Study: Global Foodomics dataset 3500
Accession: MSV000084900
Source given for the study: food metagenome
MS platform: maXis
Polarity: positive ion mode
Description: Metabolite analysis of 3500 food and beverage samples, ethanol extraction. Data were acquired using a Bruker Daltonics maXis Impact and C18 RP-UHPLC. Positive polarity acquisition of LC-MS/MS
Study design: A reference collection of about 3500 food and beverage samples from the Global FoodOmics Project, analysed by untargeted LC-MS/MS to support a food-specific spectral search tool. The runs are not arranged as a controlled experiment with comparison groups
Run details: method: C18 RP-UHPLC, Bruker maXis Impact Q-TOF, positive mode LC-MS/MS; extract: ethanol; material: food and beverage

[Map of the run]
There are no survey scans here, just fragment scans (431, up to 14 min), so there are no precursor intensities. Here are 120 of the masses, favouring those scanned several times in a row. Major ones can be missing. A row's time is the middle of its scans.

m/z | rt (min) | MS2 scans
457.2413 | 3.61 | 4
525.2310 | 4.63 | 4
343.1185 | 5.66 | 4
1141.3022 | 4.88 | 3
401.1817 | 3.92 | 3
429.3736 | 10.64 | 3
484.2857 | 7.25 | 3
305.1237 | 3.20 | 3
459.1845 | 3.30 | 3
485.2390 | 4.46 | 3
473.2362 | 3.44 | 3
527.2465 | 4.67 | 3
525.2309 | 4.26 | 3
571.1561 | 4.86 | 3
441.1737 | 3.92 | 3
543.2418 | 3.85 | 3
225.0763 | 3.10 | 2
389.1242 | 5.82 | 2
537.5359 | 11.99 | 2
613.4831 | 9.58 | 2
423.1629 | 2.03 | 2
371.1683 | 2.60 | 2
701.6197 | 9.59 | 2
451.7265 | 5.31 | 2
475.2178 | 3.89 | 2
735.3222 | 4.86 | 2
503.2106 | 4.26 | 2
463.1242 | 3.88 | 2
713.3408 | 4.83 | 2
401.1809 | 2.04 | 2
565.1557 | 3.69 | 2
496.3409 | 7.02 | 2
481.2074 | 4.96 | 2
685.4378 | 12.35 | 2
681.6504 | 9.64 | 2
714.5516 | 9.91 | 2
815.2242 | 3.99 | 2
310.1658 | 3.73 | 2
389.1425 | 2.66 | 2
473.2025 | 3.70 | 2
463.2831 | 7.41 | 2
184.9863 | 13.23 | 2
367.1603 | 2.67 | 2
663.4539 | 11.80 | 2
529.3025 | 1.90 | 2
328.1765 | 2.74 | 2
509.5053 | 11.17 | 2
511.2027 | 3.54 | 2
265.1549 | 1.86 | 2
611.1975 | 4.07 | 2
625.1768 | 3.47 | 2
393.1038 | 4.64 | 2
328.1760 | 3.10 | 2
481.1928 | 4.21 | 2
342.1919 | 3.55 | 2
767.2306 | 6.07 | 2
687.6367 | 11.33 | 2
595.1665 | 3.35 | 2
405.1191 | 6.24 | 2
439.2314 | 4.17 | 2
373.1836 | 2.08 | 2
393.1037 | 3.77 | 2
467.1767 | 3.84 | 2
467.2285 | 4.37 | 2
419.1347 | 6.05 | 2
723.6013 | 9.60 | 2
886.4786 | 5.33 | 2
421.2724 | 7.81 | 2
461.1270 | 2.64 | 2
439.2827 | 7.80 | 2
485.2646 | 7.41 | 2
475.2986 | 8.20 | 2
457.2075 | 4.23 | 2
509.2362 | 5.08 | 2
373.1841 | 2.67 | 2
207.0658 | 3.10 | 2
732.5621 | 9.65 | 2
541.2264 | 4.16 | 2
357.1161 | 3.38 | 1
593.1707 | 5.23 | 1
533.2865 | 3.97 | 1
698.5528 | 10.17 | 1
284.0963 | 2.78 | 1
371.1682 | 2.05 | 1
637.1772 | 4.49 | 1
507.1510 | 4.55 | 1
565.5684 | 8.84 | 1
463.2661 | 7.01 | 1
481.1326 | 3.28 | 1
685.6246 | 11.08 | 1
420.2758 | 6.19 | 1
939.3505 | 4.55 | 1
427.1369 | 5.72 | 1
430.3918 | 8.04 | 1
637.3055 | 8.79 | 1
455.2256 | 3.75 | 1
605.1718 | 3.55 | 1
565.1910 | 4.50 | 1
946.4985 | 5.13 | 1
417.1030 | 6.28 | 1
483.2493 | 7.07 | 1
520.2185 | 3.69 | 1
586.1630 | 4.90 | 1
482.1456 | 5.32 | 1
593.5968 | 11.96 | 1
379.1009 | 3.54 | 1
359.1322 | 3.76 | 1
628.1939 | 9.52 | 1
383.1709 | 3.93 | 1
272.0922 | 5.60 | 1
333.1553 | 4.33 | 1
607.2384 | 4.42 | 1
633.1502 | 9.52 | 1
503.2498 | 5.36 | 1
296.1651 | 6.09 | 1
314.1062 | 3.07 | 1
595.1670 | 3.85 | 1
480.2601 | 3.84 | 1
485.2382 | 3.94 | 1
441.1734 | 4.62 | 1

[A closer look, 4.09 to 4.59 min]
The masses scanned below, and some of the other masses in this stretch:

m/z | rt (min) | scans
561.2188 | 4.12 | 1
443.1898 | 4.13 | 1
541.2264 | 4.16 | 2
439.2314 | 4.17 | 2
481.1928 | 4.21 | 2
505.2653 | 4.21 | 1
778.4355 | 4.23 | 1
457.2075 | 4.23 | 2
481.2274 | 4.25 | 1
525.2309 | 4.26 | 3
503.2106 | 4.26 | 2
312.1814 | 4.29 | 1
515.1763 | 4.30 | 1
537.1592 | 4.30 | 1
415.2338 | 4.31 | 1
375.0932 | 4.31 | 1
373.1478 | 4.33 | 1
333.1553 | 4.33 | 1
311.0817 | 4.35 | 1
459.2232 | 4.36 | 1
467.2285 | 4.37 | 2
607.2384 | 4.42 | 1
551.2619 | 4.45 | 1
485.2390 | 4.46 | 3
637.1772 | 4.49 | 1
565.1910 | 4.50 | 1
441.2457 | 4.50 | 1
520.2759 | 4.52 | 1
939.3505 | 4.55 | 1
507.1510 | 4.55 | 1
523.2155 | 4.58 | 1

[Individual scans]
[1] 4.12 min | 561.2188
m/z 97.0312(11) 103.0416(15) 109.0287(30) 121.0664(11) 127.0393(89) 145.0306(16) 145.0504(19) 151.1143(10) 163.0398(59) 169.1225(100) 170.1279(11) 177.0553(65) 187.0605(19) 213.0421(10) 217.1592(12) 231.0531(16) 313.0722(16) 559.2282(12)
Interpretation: Ion C25H37O14+, likely [M+H]+ of C25H36O14; structure open. (p = 0.75).
Peak formulas, by exact mass:
- 217.1592 C15H21O+
- 187.0605 C8H11O5+
- 177.0553 C10H9O3+
- 169.1225 C10H17O2+
- 163.0398 C9H7O3+
- 145.0504 C6H9O4+
- 127.0393 C6H7O3+
- 109.0287 C6H5O2+

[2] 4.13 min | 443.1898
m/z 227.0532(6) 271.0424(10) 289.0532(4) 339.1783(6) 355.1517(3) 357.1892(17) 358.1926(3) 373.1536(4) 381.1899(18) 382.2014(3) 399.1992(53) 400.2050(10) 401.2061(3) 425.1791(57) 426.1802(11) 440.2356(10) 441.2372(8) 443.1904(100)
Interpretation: Ion C19H32NaO10+, likely [M+Na]+ of C19H32O10; structure open. (p = 0.98).
Peak formulas, by exact mass:
- 443.1904 C19H32NaO10+ (precursor)
- 425.1791 C19H30NaO9+ (loss of H2O)
- 399.1992 C18H32NaO8+ (loss of CO2)
- 381.1899 C18H30NaO7+ (loss of CH2O3)
- 357.1892 C16H30NaO7+ (loss of C3H2O3)
- 339.1783 C16H28NaO6+
- 289.0532 C9H14NaO9+
- 271.0424 C9H12NaO8+
- 227.0532 C8H12NaO6+

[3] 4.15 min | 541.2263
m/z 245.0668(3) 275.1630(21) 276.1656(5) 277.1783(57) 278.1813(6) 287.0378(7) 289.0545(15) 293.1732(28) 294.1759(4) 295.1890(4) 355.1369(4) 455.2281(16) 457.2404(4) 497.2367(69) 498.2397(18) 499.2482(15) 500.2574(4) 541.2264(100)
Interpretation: Ion C24H38NaO12+, likely [M+Na]+ of C24H38O12; structure open. (p = 0.81).
Peak formulas, by exact mass:
- 541.2264 C24H38NaO12+ (precursor)
- 497.2367 C23H38NaO10+ (loss of CO2)
- 457.2404 C21H38NaO9+ (loss of C3O3)
- 355.1369 C15H24NaO8+
- 295.1890 C15H28NaO4+
- 293.1732 C15H26NaO4+
- 289.0545 C9H14NaO9+
- 287.0378 C9H12NaO9+
- 277.1783 C15H26NaO3+
- 275.1630 C15H24NaO3+
- 245.0668 C10H13O7+

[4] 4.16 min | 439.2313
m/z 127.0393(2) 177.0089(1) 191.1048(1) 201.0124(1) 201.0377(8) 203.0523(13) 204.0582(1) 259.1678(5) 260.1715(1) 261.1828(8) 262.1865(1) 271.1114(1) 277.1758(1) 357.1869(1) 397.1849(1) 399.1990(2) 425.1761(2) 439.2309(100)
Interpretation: Ion C21H36NaO8+, likely [M+Na]+ of C21H36O8; structure open. (p = 0.91).
Peak formulas, by exact mass:
- 439.2309 C21H36NaO8+ (precursor)
- 399.1990 C18H32NaO8+ (loss of C3H4)
- 397.1849 C18H30NaO8+ (loss of C3H6)
- 261.1828 C15H26NaO2+
- 259.1678 C15H24NaO2+
- 203.0523 C6H12NaO6+
- 201.0377 C6H10NaO6+
- 191.1048 C10H16NaO2+
- 127.0393 C6H7O3+

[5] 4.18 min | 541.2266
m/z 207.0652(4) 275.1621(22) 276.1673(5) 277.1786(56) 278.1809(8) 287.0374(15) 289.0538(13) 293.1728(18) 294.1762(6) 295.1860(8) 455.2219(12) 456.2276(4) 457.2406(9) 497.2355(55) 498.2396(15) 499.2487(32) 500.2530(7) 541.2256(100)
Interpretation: Ion C24H38NaO12+, likely [M+Na]+ of C24H38O12; structure open. (p = 0.77).
Peak formulas, by exact mass:
- 541.2256 C24H38NaO12+ (precursor)
- 497.2355 C23H38NaO10+ (loss of CO2)
- 457.2406 C21H38NaO9+ (loss of C3O3)
- 293.1728 C15H26NaO4+
- 289.0538 C9H14NaO9+
- 287.0374 C9H12NaO9+
- 277.1786 C15H26NaO3+
- 275.1621 C15H24NaO3+
- 207.0652 C11H11O4+

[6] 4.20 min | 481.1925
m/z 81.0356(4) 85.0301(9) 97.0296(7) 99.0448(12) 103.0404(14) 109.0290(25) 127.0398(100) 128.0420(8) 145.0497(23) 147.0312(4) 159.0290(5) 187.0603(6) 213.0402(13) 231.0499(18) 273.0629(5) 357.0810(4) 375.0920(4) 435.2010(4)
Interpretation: Tentative composition C20H33O13+. (p = 0.69).
Peak formulas, by exact mass:
- 231.0499 C9H11O7+
- 213.0402 C9H9O6+
- 187.0603 C8H11O5+
- 159.0290 C6H7O5+
- 145.0497 C6H9O4+
- 127.0398 C6H7O3+
- 109.0290 C6H5O2+
- 99.0448 C5H7O2+
- 97.0296 C5H5O2+

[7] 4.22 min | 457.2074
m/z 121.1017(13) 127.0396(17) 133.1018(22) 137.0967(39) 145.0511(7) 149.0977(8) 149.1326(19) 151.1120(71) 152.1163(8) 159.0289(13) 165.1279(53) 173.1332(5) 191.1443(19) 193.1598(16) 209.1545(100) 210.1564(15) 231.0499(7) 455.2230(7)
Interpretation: Ion C22H33O10+, likely [M+H]+ of C22H32O10; structure open. (p = 0.95). Likely class: Fatty Acyls.
Chance of each structure for C22H32O10 [M+H]+:
- CC1=CC(=O)CC(C)(C)C1C=CC(C)OC1OC(COC(=O)CC(=O)O)C(O)C(O)C1O (in silico) 0.15
- something else 0.85
Peak formulas, by exact mass:
- 231.0499 C9H11O7+
- 209.1545 C13H21O2+
- 193.1598 C13H21O+
- 191.1443 C13H19O+
- 173.1332 C13H17+
- 165.1279 C11H17O+
- 159.0289 C6H7O5+
- 151.1120 C10H15O+
- 149.1326 C11H17+
- 137.0967 C9H13O+
- 133.1018 C10H13+
- 127.0396 C6H7O3+
- 121.1017 C9H13+

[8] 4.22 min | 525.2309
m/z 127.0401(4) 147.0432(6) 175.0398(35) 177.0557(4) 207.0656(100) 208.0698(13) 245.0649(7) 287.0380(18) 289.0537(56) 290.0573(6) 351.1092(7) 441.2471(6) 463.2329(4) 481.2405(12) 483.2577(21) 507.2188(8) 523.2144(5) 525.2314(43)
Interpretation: Ion C24H38NaO11+, likely [M+Na]+ of C24H38O11; structure open. (p = 0.75).
Peak formulas, by exact mass:
- 525.2314 C24H38NaO11+ (precursor)
- 481.2405 C23H38NaO9+ (loss of CO2)
- 463.2329 C23H36NaO8+ (loss of CH2O3)
- 441.2471 C21H38NaO8+ (loss of C3O3)
- 289.0537 C9H14NaO9+
- 287.0380 C9H12NaO9+
- 245.0649 C8H14NaO7+
- 207.0656 C11H11O4+
- 177.0557 C10H9O3+
- 175.0398 C10H7O3+
- 147.0432 C7H8NaO2+
- 127.0401 C6H7O3+

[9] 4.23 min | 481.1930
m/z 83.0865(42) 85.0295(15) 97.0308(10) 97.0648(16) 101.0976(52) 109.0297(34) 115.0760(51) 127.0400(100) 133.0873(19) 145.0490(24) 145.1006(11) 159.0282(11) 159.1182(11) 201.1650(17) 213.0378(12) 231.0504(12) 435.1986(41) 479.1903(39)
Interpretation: By mass alone: 127.0400 C6H7O3+, 115.0760 C6H11O2+. No confident formula. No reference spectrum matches.

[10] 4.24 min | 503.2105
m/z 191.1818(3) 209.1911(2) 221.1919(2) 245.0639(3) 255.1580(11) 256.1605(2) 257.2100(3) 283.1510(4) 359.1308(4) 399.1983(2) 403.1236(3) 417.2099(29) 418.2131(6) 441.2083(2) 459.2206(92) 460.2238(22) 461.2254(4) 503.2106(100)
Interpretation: Ion C21H36NaO12+, likely [M+Na]+ of C21H36O12; structure open. (p = 0.92).
Peak formulas, by exact mass:
- 503.2106 C21H36NaO12+ (precursor)
- 459.2206 C20H36NaO10+ (loss of CO2)
- 417.2099 C18H34NaO9+ (loss of C3H2O3)
- 255.1580 C12H24NaO4+

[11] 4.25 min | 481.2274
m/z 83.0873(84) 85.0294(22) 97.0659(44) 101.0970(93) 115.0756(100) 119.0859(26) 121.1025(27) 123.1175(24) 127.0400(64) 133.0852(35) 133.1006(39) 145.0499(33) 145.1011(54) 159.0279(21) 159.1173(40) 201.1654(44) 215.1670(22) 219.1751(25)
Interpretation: Comes out with scan 10, and the two masses fit one molecule, C21H36O12, as [M+Na]+ there and [M+H]+ here. So this ion is probably C21H37O12+.
Peak formulas, by exact mass:
- 219.1751 C15H23O+
- 201.1654 C15H21+
- 159.1173 C12H15+
- 145.1011 C11H13+
- 145.0499 C6H9O4+
- 127.0400 C6H7O3+
- 123.1175 C9H15+
- 121.1025 C9H13+
- 119.0859 C9H11+
- 115.0756 C6H11O2+
- 101.0970 C6H13O+
- 97.0659 C6H9O+
- 85.0294 C4H5O2+

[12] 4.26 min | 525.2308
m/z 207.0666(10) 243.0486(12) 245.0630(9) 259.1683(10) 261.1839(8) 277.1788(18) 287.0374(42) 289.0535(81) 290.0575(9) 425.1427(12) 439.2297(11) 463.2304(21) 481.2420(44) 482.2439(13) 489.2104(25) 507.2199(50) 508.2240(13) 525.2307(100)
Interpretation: Ion C24H38NaO11+, likely [M+Na]+ of C24H38O11; structure open. (p = 0.94).
Peak formulas, by exact mass:
- 525.2307 C24H38NaO11+ (precursor)
- 507.2199 C24H36NaO10+ (loss of H2O)
- 481.2420 C23H38NaO9+ (loss of CO2)
- 463.2304 C23H36NaO8+ (loss of CH2O3)
- 425.1427 C18H26NaO10+
- 289.0535 C9H14NaO9+
- 287.0374 C9H12NaO9+
- 277.1788 C15H26NaO3+
- 261.1839 C15H26NaO2+
- 259.1683 C15H24NaO2+
- 245.0630 C8H14NaO7+
- 243.0486 C8H12NaO7+
- 207.0666 C11H11O4+

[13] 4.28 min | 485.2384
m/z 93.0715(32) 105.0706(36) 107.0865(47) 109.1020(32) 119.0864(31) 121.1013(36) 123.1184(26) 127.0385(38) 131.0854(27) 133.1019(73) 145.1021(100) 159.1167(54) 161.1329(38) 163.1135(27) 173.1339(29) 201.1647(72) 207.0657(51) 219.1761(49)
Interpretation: The ion is C24H37O10+. (p = 0.91).
Peak formulas, by exact mass:
- 219.1761 C15H23O+
- 207.0657 C11H11O4+
- 201.1647 C15H21+
- 173.1339 C13H17+
- 161.1329 C12H17+
- 159.1167 C12H15+
- 145.1021 C11H13+
- 133.1019 C10H13+
- 131.0854 C10H11+
- 127.0385 C6H7O3+
- 121.1013 C9H13+
- 119.0864 C9H11+
- 109.1020 C8H13+
- 107.0865 C8H11+
- 105.0706 C8H9+

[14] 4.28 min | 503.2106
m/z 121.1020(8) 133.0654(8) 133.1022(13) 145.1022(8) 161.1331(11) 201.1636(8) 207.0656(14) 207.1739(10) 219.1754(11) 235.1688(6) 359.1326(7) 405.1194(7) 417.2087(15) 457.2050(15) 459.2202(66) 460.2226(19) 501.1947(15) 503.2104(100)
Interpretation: Tentative composition C21H36NaO12+. (p = 0.54).
Peak formulas, by exact mass:
- 503.2104 C21H36NaO12+ (precursor)
- 459.2202 C20H36NaO10+ (loss of CO2)
- 457.2050 C20H34NaO10+ (loss of CH2O2)
- 359.1326 C14H24NaO9+
- 219.1754 C15H23O+
- 207.0656 C11H11O4+
- 201.1636 C15H21+
- 161.1331 C12H17+
- 145.1022 C11H13+
- 133.1022 C10H13+
- 133.0654 C9H9O+
- 121.1020 C9H13+

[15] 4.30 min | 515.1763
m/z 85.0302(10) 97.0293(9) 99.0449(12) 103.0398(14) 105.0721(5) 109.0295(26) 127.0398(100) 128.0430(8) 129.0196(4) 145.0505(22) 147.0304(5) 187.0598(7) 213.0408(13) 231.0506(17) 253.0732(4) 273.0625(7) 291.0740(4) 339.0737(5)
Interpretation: Ion C23H31O13+, likely [M+H]+ of C23H30O13; structure open. (p = 0.80).
Peak formulas, by exact mass:
- 339.0737 C15H15O9+
- 273.0625 C11H13O8+
- 231.0506 C9H11O7+
- 213.0408 C9H9O6+
- 187.0598 C8H11O5+
- 145.0505 C6H9O4+
- 129.0196 C5H5O4+
- 127.0398 C6H7O3+
- 109.0295 C6H5O2+
- 103.0398 C4H7O3+
- 99.0449 C5H7O2+
- 97.0293 C5H5O2+

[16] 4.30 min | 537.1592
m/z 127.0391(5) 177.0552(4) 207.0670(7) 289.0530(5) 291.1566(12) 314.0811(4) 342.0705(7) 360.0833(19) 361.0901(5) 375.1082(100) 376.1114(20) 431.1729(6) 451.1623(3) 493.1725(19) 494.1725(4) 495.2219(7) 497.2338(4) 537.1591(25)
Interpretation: Elutes with scan 15, and together they fit one molecule, C23H30O13, as [M+H]+ there and [M+Na]+ here. The ion is then C23H30NaO13+.
Peak formulas, by exact mass:
- 537.1591 C23H30NaO13+ (precursor)
- 375.1082 C19H19O8+
- 361.0901 C16H18NaO8+
- 360.0833 C16H17NaO8+•
- 291.1566 C15H24NaO4+
- 289.0530 C9H14NaO9+
- 177.0552 C10H9O3+
- 127.0391 C6H7O3+

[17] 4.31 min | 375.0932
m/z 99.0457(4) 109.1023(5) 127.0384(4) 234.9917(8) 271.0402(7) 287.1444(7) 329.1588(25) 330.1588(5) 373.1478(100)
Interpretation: Tentative composition C15H19O11+. This ion alone may not settle the call. Some main peaks are unassigned, so the spectrum may be mixed.

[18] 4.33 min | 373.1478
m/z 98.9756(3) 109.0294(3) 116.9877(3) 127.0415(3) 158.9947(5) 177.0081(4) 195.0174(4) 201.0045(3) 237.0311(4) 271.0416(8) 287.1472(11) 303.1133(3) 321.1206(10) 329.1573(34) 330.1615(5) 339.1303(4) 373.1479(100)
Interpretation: Ion C15H26NaO9+, likely [M+Na]+ of C15H26O9; structure open.

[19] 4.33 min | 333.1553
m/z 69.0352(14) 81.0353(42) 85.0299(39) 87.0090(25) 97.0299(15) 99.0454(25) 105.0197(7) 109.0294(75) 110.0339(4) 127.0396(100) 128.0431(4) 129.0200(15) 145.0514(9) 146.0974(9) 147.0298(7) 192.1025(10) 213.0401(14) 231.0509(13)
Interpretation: By mass alone: 146.0974 C10H12N+, 145.0514 C7H5N4+, 127.0396 C6H7O3+, 109.0294 C6H5O2+. No confident formula. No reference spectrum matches.

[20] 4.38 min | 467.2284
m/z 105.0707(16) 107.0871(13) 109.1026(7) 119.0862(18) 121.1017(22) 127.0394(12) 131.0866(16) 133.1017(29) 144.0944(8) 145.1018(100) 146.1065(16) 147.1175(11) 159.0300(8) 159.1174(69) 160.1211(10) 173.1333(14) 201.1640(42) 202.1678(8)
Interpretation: The ion is C24H35O9+. (p = 0.99). Likely class: Prenol lipids.
Peak formulas, by exact mass:
- 201.1640 C15H21+
- 173.1333 C13H17+
- 159.1174 C12H15+
- 159.0300 C6H7O5+
- 147.1175 C11H15+
- 145.1018 C11H13+
- 133.1017 C10H13+
- 131.0866 C10H11+
- 127.0394 C6H7O3+
- 121.1017 C9H13+
- 119.0862 C9H11+
- 105.0707 C8H9+

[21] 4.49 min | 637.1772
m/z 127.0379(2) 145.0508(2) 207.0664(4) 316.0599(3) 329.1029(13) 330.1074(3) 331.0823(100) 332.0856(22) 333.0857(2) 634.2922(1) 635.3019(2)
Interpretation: The ion is C29H33O16+. (p = 0.99). Likely class: Flavonoids.
Peak formulas, by exact mass:
- 331.0823 C17H15O7+
- 329.1029 C18H17O6+

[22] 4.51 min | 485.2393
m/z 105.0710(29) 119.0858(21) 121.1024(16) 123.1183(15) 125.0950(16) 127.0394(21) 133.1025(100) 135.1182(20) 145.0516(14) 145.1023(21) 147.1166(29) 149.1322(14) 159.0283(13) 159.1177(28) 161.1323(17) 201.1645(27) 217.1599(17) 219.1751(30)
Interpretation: Tentative composition C24H37O10+. (p = 0.89).
Peak formulas, by exact mass:
- 219.1751 C15H23O+
- 217.1599 C15H21O+
- 201.1645 C15H21+
- 161.1323 C12H17+
- 159.1177 C12H15+
- 149.1322 C11H17+
- 147.1166 C11H15+
- 145.1023 C11H13+
- 135.1182 C10H15+
- 133.1025 C10H13+
- 127.0394 C6H7O3+
- 121.1024 C9H13+
- 119.0858 C9H11+
- 105.0710 C8H9+

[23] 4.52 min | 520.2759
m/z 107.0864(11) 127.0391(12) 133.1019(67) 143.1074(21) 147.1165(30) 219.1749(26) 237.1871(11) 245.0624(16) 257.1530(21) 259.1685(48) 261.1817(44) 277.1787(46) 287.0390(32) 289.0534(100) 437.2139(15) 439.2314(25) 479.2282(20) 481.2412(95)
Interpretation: Tentative composition C24H42NO11+. This ion alone may not settle the call.

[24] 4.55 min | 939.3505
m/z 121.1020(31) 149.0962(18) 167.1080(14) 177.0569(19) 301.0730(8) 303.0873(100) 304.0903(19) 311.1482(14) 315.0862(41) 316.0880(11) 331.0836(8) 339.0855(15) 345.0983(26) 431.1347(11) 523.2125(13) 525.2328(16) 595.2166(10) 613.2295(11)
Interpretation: By mass alone: 121.1020 C9H13+. No confident formula. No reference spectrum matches.

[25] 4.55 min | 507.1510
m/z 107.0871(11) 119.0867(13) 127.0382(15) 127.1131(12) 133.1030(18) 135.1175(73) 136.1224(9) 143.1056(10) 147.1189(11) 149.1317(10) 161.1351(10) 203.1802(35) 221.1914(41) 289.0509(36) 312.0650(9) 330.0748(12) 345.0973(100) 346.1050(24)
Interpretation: Tentative composition C24H27O12+. (p = 0.89).
Peak formulas, by exact mass:
- 346.1050 C18H18O7+•
- 345.0973 C18H17O7+
- 330.0748 C17H14O7+•
- 135.1175 C10H15+
- 127.1131 C8H15O+
- 119.0867 C9H11+

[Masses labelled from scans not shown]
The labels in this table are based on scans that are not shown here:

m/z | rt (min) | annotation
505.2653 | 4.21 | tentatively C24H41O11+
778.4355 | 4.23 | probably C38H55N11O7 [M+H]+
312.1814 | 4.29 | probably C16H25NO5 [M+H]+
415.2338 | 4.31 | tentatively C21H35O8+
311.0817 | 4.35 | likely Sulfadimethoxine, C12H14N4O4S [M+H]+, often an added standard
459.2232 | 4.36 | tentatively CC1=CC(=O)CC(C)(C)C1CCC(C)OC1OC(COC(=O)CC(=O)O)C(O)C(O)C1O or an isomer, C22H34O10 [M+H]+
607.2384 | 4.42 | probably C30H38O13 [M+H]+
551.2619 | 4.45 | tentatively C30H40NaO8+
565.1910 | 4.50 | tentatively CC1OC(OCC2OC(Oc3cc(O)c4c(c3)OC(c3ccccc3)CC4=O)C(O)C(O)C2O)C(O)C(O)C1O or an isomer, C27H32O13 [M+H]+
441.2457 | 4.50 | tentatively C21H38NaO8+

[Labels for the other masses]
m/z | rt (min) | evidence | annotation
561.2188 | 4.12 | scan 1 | probably C25H36O14 [M+H]+
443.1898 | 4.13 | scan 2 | probably C19H32O10 [M+Na]+
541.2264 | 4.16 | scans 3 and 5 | probably C24H38O12 [M+Na]+
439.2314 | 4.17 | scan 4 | probably C21H36O8 [M+Na]+
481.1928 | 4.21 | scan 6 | tentatively C20H33O13+
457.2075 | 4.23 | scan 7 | probably C22H32O10 [M+H]+
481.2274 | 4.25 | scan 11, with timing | probably [M+H]+ of the molecule that gives 503.2106 (C21H36O12)
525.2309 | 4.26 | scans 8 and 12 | probably C24H38O11 [M+Na]+
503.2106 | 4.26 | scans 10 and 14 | probably C21H36O12 [M+Na]+
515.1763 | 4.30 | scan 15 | probably C23H30O13 [M+H]+
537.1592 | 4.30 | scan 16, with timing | probably [M+Na]+ of the molecule that gives 515.1763 (C23H30O13)
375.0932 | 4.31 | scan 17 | tentatively C15H19O11+ (the spectrum may be mixed)
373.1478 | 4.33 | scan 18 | probably C15H26O9 [M+Na]+
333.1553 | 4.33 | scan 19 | unknown
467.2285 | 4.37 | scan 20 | C24H35O9+
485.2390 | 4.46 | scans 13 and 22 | C24H37O10+
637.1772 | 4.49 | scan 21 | C29H33O16+
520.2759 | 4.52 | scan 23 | tentatively C24H42NO11+
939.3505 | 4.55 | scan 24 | unknown
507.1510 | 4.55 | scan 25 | tentatively C24H27O12+
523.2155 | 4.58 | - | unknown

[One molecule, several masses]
- At 4.26 min, 2 masses probably come from one molecule, C21H36O12: 503.2106 [M+Na]+ and 481.2274 [M+H]+.
- At 4.30 min, 2 masses probably come from one molecule, C23H30O13: 515.1763 [M+H]+ and 537.1592 [M+Na]+.